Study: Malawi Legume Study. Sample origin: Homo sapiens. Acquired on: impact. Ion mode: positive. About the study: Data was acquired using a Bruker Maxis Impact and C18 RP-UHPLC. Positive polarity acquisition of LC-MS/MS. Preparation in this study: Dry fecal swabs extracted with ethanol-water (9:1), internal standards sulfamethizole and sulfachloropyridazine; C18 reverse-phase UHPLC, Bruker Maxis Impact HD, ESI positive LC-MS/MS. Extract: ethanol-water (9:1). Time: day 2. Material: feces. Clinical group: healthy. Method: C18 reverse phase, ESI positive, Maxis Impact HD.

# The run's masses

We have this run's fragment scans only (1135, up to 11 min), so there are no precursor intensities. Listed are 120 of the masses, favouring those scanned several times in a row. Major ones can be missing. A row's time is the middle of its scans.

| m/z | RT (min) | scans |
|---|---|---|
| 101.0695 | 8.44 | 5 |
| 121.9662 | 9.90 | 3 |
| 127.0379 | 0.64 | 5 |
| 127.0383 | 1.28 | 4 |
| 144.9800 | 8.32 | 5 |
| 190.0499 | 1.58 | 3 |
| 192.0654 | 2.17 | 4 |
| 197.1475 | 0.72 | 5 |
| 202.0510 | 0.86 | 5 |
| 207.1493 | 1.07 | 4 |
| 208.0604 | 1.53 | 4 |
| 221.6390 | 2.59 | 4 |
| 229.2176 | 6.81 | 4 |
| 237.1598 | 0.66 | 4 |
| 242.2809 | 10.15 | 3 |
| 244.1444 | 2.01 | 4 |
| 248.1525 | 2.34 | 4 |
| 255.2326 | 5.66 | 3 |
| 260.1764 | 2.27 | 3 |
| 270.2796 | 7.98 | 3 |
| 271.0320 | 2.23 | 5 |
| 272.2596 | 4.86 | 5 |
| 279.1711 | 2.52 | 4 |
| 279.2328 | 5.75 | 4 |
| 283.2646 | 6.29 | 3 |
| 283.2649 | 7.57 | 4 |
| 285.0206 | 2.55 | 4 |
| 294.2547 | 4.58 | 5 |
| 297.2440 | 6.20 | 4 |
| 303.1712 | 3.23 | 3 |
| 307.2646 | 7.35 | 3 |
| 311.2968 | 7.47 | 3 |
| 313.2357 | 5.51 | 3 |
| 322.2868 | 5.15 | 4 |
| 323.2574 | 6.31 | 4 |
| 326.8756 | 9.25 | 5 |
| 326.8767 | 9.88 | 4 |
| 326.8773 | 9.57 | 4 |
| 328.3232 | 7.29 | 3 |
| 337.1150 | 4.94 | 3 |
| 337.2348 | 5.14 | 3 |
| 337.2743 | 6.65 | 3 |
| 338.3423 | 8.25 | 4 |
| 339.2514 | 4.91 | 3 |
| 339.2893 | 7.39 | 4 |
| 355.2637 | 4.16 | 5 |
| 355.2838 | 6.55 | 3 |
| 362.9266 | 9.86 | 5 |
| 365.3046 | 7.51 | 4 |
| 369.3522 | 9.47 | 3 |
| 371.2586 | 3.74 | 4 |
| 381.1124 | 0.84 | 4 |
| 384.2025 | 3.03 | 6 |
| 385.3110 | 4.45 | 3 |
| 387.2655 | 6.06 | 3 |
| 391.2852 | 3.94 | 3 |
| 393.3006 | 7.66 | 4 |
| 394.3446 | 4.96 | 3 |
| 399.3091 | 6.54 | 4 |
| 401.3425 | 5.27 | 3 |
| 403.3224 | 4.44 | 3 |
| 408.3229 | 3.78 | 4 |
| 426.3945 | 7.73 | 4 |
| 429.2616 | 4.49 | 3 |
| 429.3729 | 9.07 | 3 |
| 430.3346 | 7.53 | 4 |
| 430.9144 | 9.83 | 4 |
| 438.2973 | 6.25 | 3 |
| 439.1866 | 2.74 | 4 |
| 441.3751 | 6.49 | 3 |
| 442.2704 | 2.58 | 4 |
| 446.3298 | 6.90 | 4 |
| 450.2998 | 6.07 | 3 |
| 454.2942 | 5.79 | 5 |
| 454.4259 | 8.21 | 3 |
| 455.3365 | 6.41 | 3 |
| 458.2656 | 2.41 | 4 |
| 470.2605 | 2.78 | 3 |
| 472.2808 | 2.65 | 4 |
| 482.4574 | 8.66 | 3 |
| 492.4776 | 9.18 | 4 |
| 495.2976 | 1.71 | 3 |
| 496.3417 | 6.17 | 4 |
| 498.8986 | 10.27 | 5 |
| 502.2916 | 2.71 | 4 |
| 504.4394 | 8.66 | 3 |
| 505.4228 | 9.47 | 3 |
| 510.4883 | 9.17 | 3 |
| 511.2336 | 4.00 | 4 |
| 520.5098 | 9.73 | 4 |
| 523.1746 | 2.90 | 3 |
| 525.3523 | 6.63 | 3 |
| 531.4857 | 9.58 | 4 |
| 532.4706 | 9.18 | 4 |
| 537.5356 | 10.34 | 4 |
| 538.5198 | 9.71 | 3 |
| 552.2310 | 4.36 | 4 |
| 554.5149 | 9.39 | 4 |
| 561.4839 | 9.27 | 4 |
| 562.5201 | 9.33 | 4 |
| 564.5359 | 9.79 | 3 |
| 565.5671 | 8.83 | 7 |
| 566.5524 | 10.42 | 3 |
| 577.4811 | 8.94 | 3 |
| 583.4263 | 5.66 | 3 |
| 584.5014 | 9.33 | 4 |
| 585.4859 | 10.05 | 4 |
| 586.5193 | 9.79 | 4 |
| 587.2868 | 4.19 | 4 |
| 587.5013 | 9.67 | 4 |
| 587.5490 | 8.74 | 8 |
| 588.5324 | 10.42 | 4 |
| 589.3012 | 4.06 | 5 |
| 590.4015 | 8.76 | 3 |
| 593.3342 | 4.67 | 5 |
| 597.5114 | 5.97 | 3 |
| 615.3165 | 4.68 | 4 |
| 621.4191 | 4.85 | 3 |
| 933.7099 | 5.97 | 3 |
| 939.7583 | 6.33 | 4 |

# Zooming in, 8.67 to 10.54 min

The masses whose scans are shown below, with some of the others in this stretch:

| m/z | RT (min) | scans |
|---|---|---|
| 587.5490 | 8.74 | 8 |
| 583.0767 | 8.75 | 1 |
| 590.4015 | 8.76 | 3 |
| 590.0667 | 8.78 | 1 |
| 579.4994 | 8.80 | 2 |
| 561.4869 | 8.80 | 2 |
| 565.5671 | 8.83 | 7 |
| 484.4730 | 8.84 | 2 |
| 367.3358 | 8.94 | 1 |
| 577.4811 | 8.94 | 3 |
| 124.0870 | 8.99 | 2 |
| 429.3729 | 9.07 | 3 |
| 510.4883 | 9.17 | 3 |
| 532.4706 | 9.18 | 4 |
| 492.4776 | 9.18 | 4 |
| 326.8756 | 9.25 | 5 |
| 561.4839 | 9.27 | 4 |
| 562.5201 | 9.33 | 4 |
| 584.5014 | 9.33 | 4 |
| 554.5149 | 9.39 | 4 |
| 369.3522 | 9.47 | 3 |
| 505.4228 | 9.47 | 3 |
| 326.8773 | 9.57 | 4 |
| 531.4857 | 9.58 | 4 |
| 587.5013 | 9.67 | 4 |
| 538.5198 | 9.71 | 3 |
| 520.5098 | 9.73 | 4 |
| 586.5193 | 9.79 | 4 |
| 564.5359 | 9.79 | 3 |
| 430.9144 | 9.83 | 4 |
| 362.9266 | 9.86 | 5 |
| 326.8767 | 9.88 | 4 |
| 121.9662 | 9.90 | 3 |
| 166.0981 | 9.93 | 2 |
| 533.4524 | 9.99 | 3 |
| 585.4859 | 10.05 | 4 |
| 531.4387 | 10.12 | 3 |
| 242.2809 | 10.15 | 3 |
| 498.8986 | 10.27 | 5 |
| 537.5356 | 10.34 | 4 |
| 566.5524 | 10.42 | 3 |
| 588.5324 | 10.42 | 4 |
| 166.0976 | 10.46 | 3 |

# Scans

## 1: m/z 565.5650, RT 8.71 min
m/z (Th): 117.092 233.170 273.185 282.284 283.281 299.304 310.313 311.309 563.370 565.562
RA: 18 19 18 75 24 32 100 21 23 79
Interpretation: The ion is C36H73N2O2+. This scan alone may not settle the call.

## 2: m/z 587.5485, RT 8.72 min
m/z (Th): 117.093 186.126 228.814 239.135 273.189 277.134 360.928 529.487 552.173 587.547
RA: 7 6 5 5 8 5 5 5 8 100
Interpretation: Best ion formula, uncertain: C36H72N2NaO2+. This ion alone may not settle the call.

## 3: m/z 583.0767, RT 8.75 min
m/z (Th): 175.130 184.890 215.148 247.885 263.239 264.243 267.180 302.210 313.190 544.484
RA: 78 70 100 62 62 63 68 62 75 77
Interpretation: Likely inorganic or metal-containing ion. This scan alone may not settle the call. Confidence 0.77.

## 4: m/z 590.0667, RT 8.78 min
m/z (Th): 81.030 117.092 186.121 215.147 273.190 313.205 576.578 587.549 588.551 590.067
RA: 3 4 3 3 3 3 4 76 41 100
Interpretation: Likely inorganic or metal-containing ion. This scan alone may not settle the call. Confidence 0.75.

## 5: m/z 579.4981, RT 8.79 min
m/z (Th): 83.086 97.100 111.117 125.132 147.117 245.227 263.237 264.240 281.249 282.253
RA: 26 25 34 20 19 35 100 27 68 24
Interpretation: C36H67O5+; most likely C36H66O5 as [M+H]+. No structure assigned. Confidence 0.87.
Structure candidates for C36H66O5 [M+H]+, most likely first: CCCCCCC(O)CC=CCCCCCCCC(=O)OC(CC=CCCCCCCCC(=O)O)CCCCCC (0.22) | CCCCCC=CCC(CCCCCCCCC(=O)O)OC(CC=CCCCCC)CCCCCCCCC(=O)O (0.05) | 10-[(Z)-10-hydroxyoctadec-12-enoyl]oxyoctadec-12-enoic acid, CCCCCC=CCC(O)CCCCCCCCC(=O)OC(CC=CCCCCC)CCCCCCCCC(=O)O (0.05) | CCCCCCC(CC=CCCCCCCCC(=O)O)OC(CC=CCCCCCCCC(=O)O)CCCCCC (0.04) | not listed (0.64)
Assigned peaks: m/z 83.086 C6H11+ | m/z 97.100 C7H13+ | m/z 111.117 C8H15+ | m/z 125.132 C9H17+ | m/z 147.117 C11H15+ | m/z 245.227 C18H29+ | m/z 263.237 C18H31O+ | m/z 281.249 C18H33O2+

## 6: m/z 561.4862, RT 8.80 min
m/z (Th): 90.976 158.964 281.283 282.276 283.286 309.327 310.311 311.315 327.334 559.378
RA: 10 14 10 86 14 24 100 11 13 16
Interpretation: Best ion formula, uncertain: C36H65O4+. This scan alone may not settle the call. Much of the strong signal is not assigned to this ion.

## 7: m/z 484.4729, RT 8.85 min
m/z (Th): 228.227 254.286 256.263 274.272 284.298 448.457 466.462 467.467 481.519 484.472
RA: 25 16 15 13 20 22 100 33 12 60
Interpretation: Likely the lipid Cer 30:0;O2 (C30H61NO3, [M+H]+). Confidence 0.76.
Assigned peaks: m/z 254.286 C17H36N+ | m/z 256.263 C16H34NO+ | m/z 274.272 C16H36NO2+ | m/z 466.462 C30H60NO2+ | m/z 484.472 C30H62NO3+ precursor

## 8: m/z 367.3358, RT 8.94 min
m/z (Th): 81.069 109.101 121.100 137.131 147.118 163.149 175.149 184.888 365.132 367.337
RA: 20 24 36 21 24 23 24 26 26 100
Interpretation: Best ion formula, uncertain: C27H43+. This scan alone may not settle the call.

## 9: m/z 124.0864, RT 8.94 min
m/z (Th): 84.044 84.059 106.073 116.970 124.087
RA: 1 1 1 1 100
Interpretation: The ion is C6H10N3+. This scan alone may not settle the call.

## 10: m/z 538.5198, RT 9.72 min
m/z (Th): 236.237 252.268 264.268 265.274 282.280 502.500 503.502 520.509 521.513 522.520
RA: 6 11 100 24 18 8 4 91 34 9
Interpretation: ceramide; Cer 18:1;O2/16:0; C34H67NO3; [M+H]+.
Assigned peaks: m/z 236.237 C16H30N+ | m/z 252.268 C17H34N+ | m/z 264.268 C18H34N+ | m/z 282.280 C18H36NO+ | m/z 502.500 C34H64NO+ | m/z 520.509 C34H66NO2+

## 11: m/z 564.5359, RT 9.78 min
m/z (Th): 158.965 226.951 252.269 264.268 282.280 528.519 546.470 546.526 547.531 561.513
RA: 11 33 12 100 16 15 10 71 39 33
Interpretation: [M+H]+ of Cer 18:1;O2/18:1, C36H69NO3 (rule-based lipid annotation). Double-bond positions are not determined.
Assigned peaks: m/z 252.269 C17H34N+ | m/z 264.268 C18H34N+ | m/z 282.280 C18H36NO+ | m/z 528.519 C36H66NO+ | m/z 546.526 C36H68NO2+

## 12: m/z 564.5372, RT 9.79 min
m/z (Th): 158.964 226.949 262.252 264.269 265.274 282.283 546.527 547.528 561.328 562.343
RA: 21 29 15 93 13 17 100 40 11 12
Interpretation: Tentative: Cer 18:1;O2/18:1 (C36H69NO3, [M+H]+). Belongs to ceramide.
Assigned peaks: m/z 264.269 C18H34N+ | m/z 546.527 C36H68NO2+

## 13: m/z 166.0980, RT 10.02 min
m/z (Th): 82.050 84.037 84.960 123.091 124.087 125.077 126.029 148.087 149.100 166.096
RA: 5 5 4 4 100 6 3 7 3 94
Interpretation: C8H12N3O+; most likely C8H11N3O as [M+H]+. No structure assigned. Confidence 0.95. Class: Organonitrogen compounds.
Structure candidates for C8H11N3O [M+H]+, most likely first: N-(4,6-dimethylpyrimidin-2-yl)acetamide, CC(=O)Nc1nc(C)cc(C)n1 (0.05) | N-(2,5-dimethylpyrimidin-4-yl)acetamide, CC(=O)Nc1nc(C)ncc1C (in silico) (0.05) | not listed (0.90)
Assigned peaks: m/z 123.091 C7H11N2+ | m/z 124.087 C6H10N3+ | m/z 148.087 C8H10N3+ | m/z 166.096 C8H12N3O+ precursor

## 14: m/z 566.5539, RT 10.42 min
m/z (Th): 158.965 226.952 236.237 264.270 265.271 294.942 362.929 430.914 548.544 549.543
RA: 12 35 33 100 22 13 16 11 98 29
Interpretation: ceramide; Cer 36:1;O2; C36H71NO3; [M+H]+. Only the total of carbons and double bonds is known.
Assigned peaks: m/z 236.237 C16H30N+ | m/z 264.270 C18H34N+ | m/z 548.544 C36H70NO2+

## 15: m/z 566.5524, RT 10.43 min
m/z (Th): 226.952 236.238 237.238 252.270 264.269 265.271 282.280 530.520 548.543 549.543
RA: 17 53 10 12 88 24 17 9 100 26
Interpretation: Level 3: Cer 36:1;O2 | C36H71NO3 | [M+H]+. Only the total of carbons and double bonds is known.
Assigned peaks: m/z 236.238 C16H30N+ | m/z 252.270 C17H34N+ | m/z 264.269 C18H34N+ | m/z 282.280 C18H36NO+ | m/z 548.543 C36H70NO2+

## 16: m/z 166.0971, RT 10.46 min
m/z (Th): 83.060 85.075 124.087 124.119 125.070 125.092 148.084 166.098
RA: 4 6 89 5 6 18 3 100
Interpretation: C8H12N3O+; most likely C8H11N3O as [M+H]+. No structure assigned. Confidence 0.99. Class: Organonitrogen compounds.
Structure candidates for C8H11N3O [M+H]+, most likely first: N-(4,6-dimethylpyrimidin-2-yl)acetamide, CC(=O)Nc1nc(C)cc(C)n1 (0.05) | N-(2,5-dimethylpyrimidin-4-yl)acetamide, CC(=O)Nc1nc(C)ncc1C (in silico) (0.05) | not listed (0.90)
Assigned peaks: m/z 83.060 C4H7N2+ | m/z 85.075 C4H9N2+ | m/z 124.087 C6H10N3+ | m/z 125.070 C6H9N2O+ | m/z 166.098 C8H12N3O+ precursor

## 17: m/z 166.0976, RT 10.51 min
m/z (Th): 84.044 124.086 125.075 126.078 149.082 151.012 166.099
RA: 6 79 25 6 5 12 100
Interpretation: C8H12N3O+; most likely C8H11N3O as [M+H]+. No structure assigned. Confidence 0.96. Class: Organonitrogen compounds.
Structure candidates for C8H11N3O [M+H]+, most likely first: N-(4,6-dimethylpyrimidin-2-yl)acetamide, CC(=O)Nc1nc(C)cc(C)n1 (0.05) | N-(2,5-dimethylpyrimidin-4-yl)acetamide, CC(=O)Nc1nc(C)ncc1C (in silico) (0.05) | not listed (0.90)
Assigned peaks: m/z 84.044 C4H6NO+ | m/z 124.086 C6H10N3+ | m/z 166.099 C8H12N3O+ precursor

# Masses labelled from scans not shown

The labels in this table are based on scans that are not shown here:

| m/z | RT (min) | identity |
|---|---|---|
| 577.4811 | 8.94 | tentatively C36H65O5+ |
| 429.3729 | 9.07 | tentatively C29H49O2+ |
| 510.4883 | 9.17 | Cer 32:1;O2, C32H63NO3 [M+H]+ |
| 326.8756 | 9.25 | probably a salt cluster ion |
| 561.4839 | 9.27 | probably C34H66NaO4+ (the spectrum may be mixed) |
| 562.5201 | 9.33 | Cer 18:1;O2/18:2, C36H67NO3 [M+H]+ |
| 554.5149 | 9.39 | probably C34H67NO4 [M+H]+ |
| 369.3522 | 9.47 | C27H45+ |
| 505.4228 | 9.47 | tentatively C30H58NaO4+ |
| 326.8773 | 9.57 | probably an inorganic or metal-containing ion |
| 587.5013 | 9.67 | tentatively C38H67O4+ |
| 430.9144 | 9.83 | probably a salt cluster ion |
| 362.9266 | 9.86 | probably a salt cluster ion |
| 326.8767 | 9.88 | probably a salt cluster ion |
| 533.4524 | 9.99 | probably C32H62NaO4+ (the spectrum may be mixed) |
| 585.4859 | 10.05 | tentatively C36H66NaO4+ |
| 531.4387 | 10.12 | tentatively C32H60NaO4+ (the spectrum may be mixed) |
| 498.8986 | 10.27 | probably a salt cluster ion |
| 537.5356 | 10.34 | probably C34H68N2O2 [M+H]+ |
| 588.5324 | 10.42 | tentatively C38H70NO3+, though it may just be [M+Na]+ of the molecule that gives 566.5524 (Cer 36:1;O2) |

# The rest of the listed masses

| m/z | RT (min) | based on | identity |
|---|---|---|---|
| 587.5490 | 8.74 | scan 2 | tentatively C36H72N2NaO2+ |
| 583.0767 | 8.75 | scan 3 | probably an inorganic or metal-containing ion |
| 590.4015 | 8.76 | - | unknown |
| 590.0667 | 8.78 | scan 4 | probably an inorganic or metal-containing ion |
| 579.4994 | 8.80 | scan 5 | probably C36H66O5 [M+H]+ |
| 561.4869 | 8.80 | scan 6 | tentatively C36H65O4+ (the spectrum may be mixed) |
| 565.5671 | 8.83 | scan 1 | probably C36H73N2O2+ |
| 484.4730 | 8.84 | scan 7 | likely Cer 30:0;O2, C30H61NO3 [M+H]+ |
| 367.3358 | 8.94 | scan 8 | tentatively C27H43+ |
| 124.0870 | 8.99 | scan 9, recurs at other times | probably C6H10N3+ (perhaps background, or a peak's tail) |
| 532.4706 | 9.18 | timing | probably [M+Na]+ of the molecule that gives 510.4883 (Cer 32:1;O2) |
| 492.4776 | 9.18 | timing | probably [M+H-H2O]+ of the molecule that gives 510.4883 (Cer 32:1;O2) |
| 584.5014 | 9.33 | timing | probably [M+Na]+ of the molecule that gives 562.5201 (Cer 18:1;O2/18:2) |
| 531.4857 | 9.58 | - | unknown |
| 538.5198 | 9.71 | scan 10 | Cer 18:1;O2/16:0, C34H67NO3 [M+H]+ |
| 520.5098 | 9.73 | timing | probably [M+H-H2O]+ of the molecule that gives 538.5198 (Cer 18:1;O2/16:0) |
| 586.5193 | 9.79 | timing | probably [M+Na]+ of the molecule that gives 564.5359 (Cer 18:1;O2/18:1) |
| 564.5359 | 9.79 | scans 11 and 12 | Cer 18:1;O2/18:1, C36H69NO3 [M+H]+ |
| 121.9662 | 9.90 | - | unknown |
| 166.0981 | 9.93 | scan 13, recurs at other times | probably C8H11N3O [M+H]+ (perhaps background, or a peak's tail) |
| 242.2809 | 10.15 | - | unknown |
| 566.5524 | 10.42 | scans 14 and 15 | Cer 36:1;O2, C36H71NO3 [M+H]+ |
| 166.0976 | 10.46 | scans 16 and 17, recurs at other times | probably C8H11N3O [M+H]+ (perhaps background, or a peak's tail) |

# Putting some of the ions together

- At 9.17 min, 3 masses probably come from one molecule, Cer 32:1;O2 (C32H63NO3): 510.4883 [M+H]+, 532.4706 [M+Na]+ and 492.4776 [M+H-H2O]+.
- At 9.33 min, 2 masses probably come from one molecule, Cer 18:1;O2/18:2 (C36H67NO3): 562.5201 [M+H]+ and 584.5014 [M+Na]+.
- At 9.71 min, 2 masses probably come from one molecule, Cer 18:1;O2/16:0 (C34H67NO3): 538.5198 [M+H]+ and 520.5098 [M+H-H2O]+.
- At 9.79 min, 2 masses probably come from one molecule, Cer 18:1;O2/18:1 (C36H69NO3): 564.5359 [M+H]+ and 586.5193 [M+Na]+.